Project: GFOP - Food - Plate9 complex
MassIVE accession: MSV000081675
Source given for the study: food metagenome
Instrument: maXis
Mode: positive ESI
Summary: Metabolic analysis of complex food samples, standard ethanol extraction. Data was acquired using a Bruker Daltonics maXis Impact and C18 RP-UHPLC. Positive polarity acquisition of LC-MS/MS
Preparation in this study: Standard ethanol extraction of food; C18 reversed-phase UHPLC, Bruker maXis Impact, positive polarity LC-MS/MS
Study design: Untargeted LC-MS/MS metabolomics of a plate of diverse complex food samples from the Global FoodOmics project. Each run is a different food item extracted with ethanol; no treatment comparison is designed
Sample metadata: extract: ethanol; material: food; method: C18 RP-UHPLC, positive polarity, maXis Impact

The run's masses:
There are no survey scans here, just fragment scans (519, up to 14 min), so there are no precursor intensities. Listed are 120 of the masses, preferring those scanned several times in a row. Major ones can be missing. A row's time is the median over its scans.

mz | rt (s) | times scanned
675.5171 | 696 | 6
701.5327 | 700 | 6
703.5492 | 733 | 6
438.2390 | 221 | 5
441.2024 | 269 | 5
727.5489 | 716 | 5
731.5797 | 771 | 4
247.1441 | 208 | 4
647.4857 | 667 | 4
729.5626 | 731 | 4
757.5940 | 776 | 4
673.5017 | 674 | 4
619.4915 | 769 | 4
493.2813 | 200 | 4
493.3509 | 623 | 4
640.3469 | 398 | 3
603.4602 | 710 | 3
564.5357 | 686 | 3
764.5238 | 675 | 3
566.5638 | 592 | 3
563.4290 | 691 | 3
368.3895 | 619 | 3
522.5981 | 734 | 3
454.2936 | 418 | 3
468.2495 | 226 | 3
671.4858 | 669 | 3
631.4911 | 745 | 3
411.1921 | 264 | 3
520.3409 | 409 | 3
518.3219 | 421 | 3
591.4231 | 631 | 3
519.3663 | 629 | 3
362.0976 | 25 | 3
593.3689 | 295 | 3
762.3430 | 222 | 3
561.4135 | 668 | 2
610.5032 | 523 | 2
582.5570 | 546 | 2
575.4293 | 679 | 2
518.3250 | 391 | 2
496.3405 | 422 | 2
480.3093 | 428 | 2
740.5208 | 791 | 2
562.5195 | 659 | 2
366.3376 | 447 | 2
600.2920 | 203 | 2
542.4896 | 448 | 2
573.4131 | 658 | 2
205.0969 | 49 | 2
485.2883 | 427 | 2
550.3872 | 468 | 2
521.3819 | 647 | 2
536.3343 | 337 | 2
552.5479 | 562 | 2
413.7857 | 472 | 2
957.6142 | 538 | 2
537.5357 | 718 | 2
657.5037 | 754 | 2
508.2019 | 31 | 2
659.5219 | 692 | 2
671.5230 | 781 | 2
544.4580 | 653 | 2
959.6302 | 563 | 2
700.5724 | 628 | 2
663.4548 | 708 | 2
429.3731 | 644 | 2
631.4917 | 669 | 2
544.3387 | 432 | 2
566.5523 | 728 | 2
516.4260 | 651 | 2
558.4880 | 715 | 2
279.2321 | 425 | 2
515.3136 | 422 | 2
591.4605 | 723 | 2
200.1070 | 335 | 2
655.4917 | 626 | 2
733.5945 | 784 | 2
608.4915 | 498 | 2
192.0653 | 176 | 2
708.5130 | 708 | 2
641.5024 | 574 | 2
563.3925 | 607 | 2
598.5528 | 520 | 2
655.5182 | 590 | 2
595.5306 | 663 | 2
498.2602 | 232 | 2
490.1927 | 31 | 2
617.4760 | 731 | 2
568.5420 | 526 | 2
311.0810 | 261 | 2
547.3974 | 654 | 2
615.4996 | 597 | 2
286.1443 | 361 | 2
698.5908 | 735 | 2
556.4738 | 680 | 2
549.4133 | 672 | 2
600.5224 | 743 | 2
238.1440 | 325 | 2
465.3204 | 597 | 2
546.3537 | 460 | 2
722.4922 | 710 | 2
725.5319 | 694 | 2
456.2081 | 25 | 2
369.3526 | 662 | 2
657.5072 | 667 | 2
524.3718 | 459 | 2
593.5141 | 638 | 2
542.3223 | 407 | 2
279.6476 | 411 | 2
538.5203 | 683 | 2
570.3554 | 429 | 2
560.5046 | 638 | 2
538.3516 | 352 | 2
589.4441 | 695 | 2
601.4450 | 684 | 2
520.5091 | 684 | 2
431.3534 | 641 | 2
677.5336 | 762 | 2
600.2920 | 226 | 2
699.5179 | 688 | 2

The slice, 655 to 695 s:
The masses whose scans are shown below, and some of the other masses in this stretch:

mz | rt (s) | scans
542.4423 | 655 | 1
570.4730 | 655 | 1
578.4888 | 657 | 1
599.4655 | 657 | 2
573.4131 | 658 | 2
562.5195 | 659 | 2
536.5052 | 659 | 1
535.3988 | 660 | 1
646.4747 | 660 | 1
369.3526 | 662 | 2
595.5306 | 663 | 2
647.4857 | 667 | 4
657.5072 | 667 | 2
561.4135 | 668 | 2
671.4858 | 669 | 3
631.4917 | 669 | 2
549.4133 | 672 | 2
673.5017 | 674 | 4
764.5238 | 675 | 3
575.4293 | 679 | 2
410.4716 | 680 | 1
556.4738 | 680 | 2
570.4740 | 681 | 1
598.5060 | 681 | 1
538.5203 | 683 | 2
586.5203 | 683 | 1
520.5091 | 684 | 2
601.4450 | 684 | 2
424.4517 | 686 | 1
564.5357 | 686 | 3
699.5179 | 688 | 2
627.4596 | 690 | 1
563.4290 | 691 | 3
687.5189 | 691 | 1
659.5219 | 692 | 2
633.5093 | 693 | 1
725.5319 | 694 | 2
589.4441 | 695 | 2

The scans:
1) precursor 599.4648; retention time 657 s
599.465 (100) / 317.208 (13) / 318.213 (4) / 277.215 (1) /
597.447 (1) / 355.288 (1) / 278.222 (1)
Tentative composition C38H63O5+. A better scan would help confirm this.

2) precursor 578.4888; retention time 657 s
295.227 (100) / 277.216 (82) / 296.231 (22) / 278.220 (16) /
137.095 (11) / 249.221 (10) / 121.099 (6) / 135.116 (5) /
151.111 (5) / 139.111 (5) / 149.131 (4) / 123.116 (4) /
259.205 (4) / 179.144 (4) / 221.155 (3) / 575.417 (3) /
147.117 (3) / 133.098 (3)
By mass alone: 135.116 C10H15+. Candidate ion formulas, none certain: C34H64N3O4+, score 0.10.

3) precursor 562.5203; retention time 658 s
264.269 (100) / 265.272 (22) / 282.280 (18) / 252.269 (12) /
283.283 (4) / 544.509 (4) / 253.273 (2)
ceramide; Cer 18:1;O2/18:2; C36H67NO3; [M+H]+.
Assigned peaks:
m/z 282.280 C18H36NO+
m/z 264.269 C18H34N+
m/z 252.269 C17H34N+

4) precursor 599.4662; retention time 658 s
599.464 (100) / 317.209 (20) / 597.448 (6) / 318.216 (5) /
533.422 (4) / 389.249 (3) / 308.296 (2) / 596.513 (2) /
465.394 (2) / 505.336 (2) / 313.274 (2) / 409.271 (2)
Tentative composition C38H63O5+.

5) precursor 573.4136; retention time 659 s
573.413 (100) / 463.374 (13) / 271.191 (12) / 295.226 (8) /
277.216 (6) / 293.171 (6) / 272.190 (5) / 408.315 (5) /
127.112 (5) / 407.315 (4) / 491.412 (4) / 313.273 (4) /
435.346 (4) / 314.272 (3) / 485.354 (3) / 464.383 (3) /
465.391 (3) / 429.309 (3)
Tentative composition C33H58NaO6+.
Assigned peaks:
m/z 573.413 C33H58NaO6+ (precursor)
m/z 463.374 C27H52NaO4+
m/z 407.315 C25H43O4+
m/z 313.273 C19H37O3+
m/z 295.226 C18H31O3+
m/z 293.171 C15H26NaO4+
m/z 277.216 C18H29O2+
m/z 271.191 C15H27O4+
m/z 127.112 C8H15O+

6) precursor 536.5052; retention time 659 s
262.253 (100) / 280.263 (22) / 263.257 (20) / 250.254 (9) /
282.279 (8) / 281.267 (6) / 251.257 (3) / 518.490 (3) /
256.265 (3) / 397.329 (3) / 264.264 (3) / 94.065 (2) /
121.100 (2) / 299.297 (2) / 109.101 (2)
Tentatively the lipid Cer 34:2;O2 (C34H65NO3, [M+H]+).
Assigned peaks:
m/z 282.279 C18H36NO+
m/z 280.263 C18H34NO+
m/z 262.253 C18H32N+

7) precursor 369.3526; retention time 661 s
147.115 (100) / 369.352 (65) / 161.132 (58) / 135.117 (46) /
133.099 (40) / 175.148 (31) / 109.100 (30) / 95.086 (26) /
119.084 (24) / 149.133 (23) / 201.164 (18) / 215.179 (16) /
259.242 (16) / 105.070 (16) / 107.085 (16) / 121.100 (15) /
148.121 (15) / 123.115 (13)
Composition C27H45+; not identified further. Likely class: Steroids and steroid derivatives.
Assigned peaks:
m/z 369.352 C27H45+ (precursor)
m/z 259.242 C19H31+
m/z 215.179 C16H23+
m/z 201.164 C15H21+
m/z 175.148 C13H19+
m/z 161.132 C12H17+
m/z 149.133 C11H17+
m/z 135.117 C10H15+
m/z 121.100 C9H13+
m/z 107.085 C8H11+
m/z 105.070 C8H9+
m/z 95.086 C7H11+

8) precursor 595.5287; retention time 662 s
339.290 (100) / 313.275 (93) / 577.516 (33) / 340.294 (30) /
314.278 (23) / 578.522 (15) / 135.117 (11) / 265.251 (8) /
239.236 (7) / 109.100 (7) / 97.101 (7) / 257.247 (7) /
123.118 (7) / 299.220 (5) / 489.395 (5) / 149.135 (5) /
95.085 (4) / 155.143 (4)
Tentative composition C37H71O5+.
Assigned peaks:
m/z 577.516 C37H69O4+ (H2O lost)
m/z 339.290 C21H39O3+
m/z 313.275 C19H37O3+
m/z 299.220 C17H31O4+
m/z 265.251 C18H33O+
m/z 257.247 C16H33O2+
m/z 239.236 C16H31O+
m/z 135.117 C10H15+
m/z 109.100 C8H13+
m/z 97.101 C7H13+
m/z 95.085 C7H11+

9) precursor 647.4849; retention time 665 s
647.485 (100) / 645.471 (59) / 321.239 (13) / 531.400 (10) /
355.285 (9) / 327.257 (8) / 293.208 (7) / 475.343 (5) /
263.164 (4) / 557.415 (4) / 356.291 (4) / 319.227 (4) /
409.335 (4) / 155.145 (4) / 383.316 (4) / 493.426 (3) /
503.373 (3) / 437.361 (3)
Tentative composition C37H68NaO7+. A better scan would help confirm this.

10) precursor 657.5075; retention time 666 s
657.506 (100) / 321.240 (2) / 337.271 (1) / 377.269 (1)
C39H70NaO6+; most likely C39H70O6 as [M+Na]+. No structure assigned.
Assigned peaks:
m/z 657.506 C39H70NaO6+ (precursor)
m/z 377.269 C23H37O4+

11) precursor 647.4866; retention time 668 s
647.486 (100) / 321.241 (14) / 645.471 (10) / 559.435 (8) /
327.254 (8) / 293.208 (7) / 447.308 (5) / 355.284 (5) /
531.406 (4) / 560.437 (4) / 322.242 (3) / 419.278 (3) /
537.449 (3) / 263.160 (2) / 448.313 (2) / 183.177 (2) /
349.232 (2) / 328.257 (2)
Tentative composition C37H68NaO7+. A better scan would help confirm this.
Assigned peaks:
m/z 647.486 C37H68NaO7+ (precursor)
m/z 447.308 C25H44NaO5+
m/z 419.278 C23H40NaO5+
m/z 355.284 C21H39O4+
m/z 327.254 C19H35O4+
m/z 293.208 C16H30NaO3+
m/z 263.160 C14H24NaO3+

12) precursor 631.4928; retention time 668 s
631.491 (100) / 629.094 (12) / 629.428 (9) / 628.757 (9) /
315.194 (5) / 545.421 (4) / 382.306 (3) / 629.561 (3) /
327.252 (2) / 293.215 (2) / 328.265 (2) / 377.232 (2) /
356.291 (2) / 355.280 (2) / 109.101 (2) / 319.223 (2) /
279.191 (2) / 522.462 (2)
Tentative composition C37H68NaO6+. A better scan would help confirm this.

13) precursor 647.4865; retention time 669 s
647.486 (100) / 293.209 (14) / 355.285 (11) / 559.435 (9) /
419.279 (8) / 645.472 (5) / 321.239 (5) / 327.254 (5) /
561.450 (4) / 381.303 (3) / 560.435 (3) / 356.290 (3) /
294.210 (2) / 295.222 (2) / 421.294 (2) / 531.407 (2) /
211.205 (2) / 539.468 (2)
Tentative composition C37H68NaO7+.
Assigned peaks:
m/z 647.486 C37H68NaO7+ (precursor)
m/z 539.468 C33H63O5+
m/z 355.285 C21H39O4+
m/z 327.254 C19H35O4+
m/z 321.239 C18H34NaO3+
m/z 295.222 C16H32NaO3+
m/z 211.205 C14H27O+

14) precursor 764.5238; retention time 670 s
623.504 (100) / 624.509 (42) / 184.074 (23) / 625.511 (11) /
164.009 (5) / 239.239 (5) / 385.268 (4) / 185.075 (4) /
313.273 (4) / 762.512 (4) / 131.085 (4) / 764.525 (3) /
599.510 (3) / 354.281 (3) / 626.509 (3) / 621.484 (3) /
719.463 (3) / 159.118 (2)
Composition C43H75NO8P+; not identified further. Likely class: Glycerophospholipids.
Assigned peaks:
m/z 764.525 C43H75NO8P+ (precursor)
m/z 623.504 C41H67O4+

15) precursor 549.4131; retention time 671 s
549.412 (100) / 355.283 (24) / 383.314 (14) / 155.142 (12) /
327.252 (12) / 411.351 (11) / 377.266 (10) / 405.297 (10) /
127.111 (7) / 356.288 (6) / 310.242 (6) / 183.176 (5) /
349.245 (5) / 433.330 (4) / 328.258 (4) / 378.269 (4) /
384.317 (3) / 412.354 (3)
Tentative composition C31H58NaO6+.
Assigned peaks:
m/z 549.412 C31H58NaO6+ (precursor)
m/z 433.330 C25H46NaO4+
m/z 405.297 C23H42NaO4+
m/z 377.266 C21H38NaO4+
m/z 355.283 C21H39O4+
m/z 327.252 C19H35O4+
m/z 155.142 C10H19O+
m/z 127.111 C8H15O+

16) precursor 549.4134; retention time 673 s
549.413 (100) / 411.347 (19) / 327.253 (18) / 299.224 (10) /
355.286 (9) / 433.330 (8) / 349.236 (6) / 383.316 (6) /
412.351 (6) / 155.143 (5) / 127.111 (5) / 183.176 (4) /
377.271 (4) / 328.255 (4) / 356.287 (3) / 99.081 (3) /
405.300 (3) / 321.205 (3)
Tentative composition C31H58NaO6+.
Assigned peaks:
m/z 549.413 C31H58NaO6+ (precursor)
m/z 433.330 C25H46NaO4+
m/z 411.347 C25H47O4+
m/z 383.316 C23H43O4+
m/z 349.236 C19H34NaO4+
m/z 327.253 C19H35O4+
m/z 155.143 C10H19O+
m/z 127.111 C8H15O+
m/z 99.081 C6H11O+

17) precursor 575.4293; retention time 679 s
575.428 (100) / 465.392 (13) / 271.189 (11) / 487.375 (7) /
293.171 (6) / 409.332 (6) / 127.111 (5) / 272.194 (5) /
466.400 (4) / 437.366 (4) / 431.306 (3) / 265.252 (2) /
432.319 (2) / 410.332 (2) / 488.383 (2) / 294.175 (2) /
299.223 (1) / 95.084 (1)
C33H60NaO6+; most likely C33H60O6 as [M+Na]+. No structure assigned.
Assigned peaks:
m/z 575.428 C33H60NaO6+ (precursor)
m/z 409.332 C25H45O4+
m/z 299.223 C17H31O4+
m/z 293.171 C15H26NaO4+
m/z 271.189 C15H27O4+
m/z 265.252 C18H33O+
m/z 127.111 C8H15O+

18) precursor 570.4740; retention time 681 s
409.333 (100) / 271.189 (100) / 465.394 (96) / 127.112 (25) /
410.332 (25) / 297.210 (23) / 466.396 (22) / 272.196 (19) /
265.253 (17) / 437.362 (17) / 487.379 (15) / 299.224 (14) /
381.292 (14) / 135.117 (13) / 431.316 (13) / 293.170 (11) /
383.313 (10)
Elutes with scan 17, and the two masses fit one molecule, C33H60O6, as [M+Na]+ there and [M+NH4]+ here. Lipid: TG 30:1 (C33H60O6, [M+NH4]+).
Assigned peaks:
m/z 465.394 C29H53O4+
m/z 437.362 C27H49O4+
m/z 383.313 C23H43O4+
m/z 299.224 C20H29NO+•
m/z 271.189 C15H27O4+
m/z 265.253 C18H33O+
m/z 135.117 C10H15+
m/z 127.112 C8H15O+

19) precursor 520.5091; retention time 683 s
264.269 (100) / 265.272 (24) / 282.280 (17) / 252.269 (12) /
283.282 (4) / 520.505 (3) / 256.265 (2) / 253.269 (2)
Cer 18:1;O2/16:0, C34H67NO3, [M+H-H2O]+; ceramide by its class-specific fragments.
Assigned peaks:
m/z 520.505 C34H66NO2+ (precursor)
m/z 264.269 C18H34N+
m/z 252.269 C17H34N+

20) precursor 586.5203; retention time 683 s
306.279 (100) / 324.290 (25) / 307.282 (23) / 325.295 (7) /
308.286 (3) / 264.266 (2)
C38H68NO3+; most likely C38H67NO3 as [M+H]+. No structure assigned.
Candidates for C38H67NO3 [M+H]+, with the chance of each:
0.18 CCCCCC=CCC=CCCCCCCCC(=O)NCCOC(=O)CCCCCCCC=CCC=CCCCCC (in silico)
0.04 CCCCCC=CCC=CCCCCCCCC(=O)N(CCO)C(=O)CCCCCCCC=CCC=CCCCCC
0.78 something else
Assigned peaks:
m/z 324.290 C20H38NO2+
m/z 306.279 C20H36NO+

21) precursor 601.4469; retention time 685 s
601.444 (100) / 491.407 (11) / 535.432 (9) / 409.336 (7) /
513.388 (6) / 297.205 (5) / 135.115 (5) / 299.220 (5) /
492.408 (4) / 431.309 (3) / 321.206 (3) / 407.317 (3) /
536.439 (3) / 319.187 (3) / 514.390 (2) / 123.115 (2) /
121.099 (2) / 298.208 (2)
Tentative composition C35H62NaO6+.
Assigned peaks:
m/z 601.444 C35H62NaO6+ (precursor)
m/z 513.388 C31H54NaO4+ (C4H8O2 lost)
m/z 407.317 C25H43O4+
m/z 321.206 C19H29O4+
m/z 319.187 C17H28NaO4+
m/z 297.205 C17H29O4+

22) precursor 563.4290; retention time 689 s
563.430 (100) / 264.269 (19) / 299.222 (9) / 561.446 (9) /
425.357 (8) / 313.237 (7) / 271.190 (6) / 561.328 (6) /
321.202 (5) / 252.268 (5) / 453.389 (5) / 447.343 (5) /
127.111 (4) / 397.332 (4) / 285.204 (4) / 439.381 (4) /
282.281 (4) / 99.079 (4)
Composition C32H60NaO6+; not identified further. Likely class: Glycerolipids.
Assigned peaks:
m/z 563.430 C32H60NaO6+ (precursor)
m/z 453.389 C26H54NaO4+
m/z 447.343 C26H48NaO4+
m/z 425.357 C24H50NaO4+
m/z 397.332 C24H45O4+
m/z 321.202 C17H30NaO4+
m/z 313.237 C18H33O4+
m/z 299.222 C17H31O4+
m/z 285.204 C14H30NaO4+
m/z 271.190 C15H27O4+
m/z 127.111 C8H15O+

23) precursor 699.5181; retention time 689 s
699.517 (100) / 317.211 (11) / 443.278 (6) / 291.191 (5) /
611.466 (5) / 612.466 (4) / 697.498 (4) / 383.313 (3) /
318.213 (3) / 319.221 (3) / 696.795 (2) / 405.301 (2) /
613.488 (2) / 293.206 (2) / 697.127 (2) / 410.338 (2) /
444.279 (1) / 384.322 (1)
Tentative composition C41H72NaO7+.
Assigned peaks:
m/z 699.517 C41H72NaO7+ (precursor)
m/z 443.278 C25H40NaO5+
m/z 405.301 C25H41O4+
m/z 317.211 C20H29O3+
m/z 291.191 C16H28NaO3+

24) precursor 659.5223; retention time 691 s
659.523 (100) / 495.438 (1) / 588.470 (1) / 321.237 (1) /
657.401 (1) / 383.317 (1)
C39H72NaO6+; most likely C39H72O6 as [M+Na]+. No structure assigned. A better scan would help confirm this.
Assigned peaks:
m/z 659.523 C39H72NaO6+ (precursor)
m/z 383.317 C23H43O4+

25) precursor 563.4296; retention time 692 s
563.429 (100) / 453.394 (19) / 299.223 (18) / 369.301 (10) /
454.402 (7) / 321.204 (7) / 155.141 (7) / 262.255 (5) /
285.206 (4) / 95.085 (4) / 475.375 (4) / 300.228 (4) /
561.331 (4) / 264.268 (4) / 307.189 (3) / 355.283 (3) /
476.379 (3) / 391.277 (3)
Composition C32H60NaO6+; not identified further. A better scan would help confirm this.

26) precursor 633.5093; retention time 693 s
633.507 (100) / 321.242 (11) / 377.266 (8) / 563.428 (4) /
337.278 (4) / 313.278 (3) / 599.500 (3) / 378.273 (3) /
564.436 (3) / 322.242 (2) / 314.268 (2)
C37H70NaO6+; most likely C37H70O6 as [M+Na]+. No structure assigned. Likely class: Glycerolipids.
Assigned peaks:
m/z 633.507 C37H70NaO6+ (precursor)
m/z 563.428 C32H60NaO6+ (C5H10 lost)
m/z 377.266 C21H38NaO4+
m/z 321.242 C20H33O3+

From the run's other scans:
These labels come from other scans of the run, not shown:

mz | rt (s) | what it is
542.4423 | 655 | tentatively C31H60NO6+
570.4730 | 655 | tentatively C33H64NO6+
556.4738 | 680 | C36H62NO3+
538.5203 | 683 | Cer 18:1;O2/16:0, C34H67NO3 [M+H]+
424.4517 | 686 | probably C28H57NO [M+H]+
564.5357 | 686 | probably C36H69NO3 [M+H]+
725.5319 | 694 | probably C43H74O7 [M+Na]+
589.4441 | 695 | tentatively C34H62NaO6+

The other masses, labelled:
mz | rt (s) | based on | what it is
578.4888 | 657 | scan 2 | unassigned
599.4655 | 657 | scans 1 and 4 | tentatively C38H63O5+
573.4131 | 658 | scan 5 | tentatively C33H58NaO6+
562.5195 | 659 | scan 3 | Cer 18:1;O2/18:2, C36H67NO3 [M+H]+
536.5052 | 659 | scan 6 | tentatively Cer 34:2;O2, C34H65NO3 [M+H]+
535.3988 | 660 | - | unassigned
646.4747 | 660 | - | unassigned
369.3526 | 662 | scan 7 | C27H45+
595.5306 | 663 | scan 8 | tentatively C37H71O5+
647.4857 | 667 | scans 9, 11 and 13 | tentatively C37H68NaO7+
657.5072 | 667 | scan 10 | probably C39H70O6 [M+Na]+
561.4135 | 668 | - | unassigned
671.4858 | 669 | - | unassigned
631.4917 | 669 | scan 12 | tentatively C37H68NaO6+
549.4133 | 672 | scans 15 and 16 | tentatively C31H58NaO6+
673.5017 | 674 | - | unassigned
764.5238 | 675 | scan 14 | C43H75NO8P+
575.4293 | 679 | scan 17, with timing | probably [M+Na]+ of the molecule that gives 570.4740 (TG 30:1)
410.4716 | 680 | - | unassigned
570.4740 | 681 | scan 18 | TG 30:1, C33H60O6 [M+NH4]+
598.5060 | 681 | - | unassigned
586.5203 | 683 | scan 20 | probably C38H67NO3 [M+H]+
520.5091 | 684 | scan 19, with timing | probably [M+H-H2O]+ of the molecule that gives 538.5203 (Cer 18:1;O2/16:0)
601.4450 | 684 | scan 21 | tentatively C35H62NaO6+
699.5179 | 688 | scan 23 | tentatively C41H72NaO7+
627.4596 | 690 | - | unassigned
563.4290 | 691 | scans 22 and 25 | C32H60NaO6+
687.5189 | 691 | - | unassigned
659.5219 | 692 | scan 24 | probably C39H72O6 [M+Na]+
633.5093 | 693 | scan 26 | probably C37H70O6 [M+Na]+

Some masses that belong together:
- At 681 s, 2 masses probably come from one molecule, TG 30:1 (C33H60O6): 570.4740 [M+NH4]+ and 575.4293 [M+Na]+.
- At 683 s, 2 masses probably come from one molecule, Cer 18:1;O2/16:0 (C34H67NO3): 538.5203 [M+H]+ and 520.5091 [M+H-H2O]+.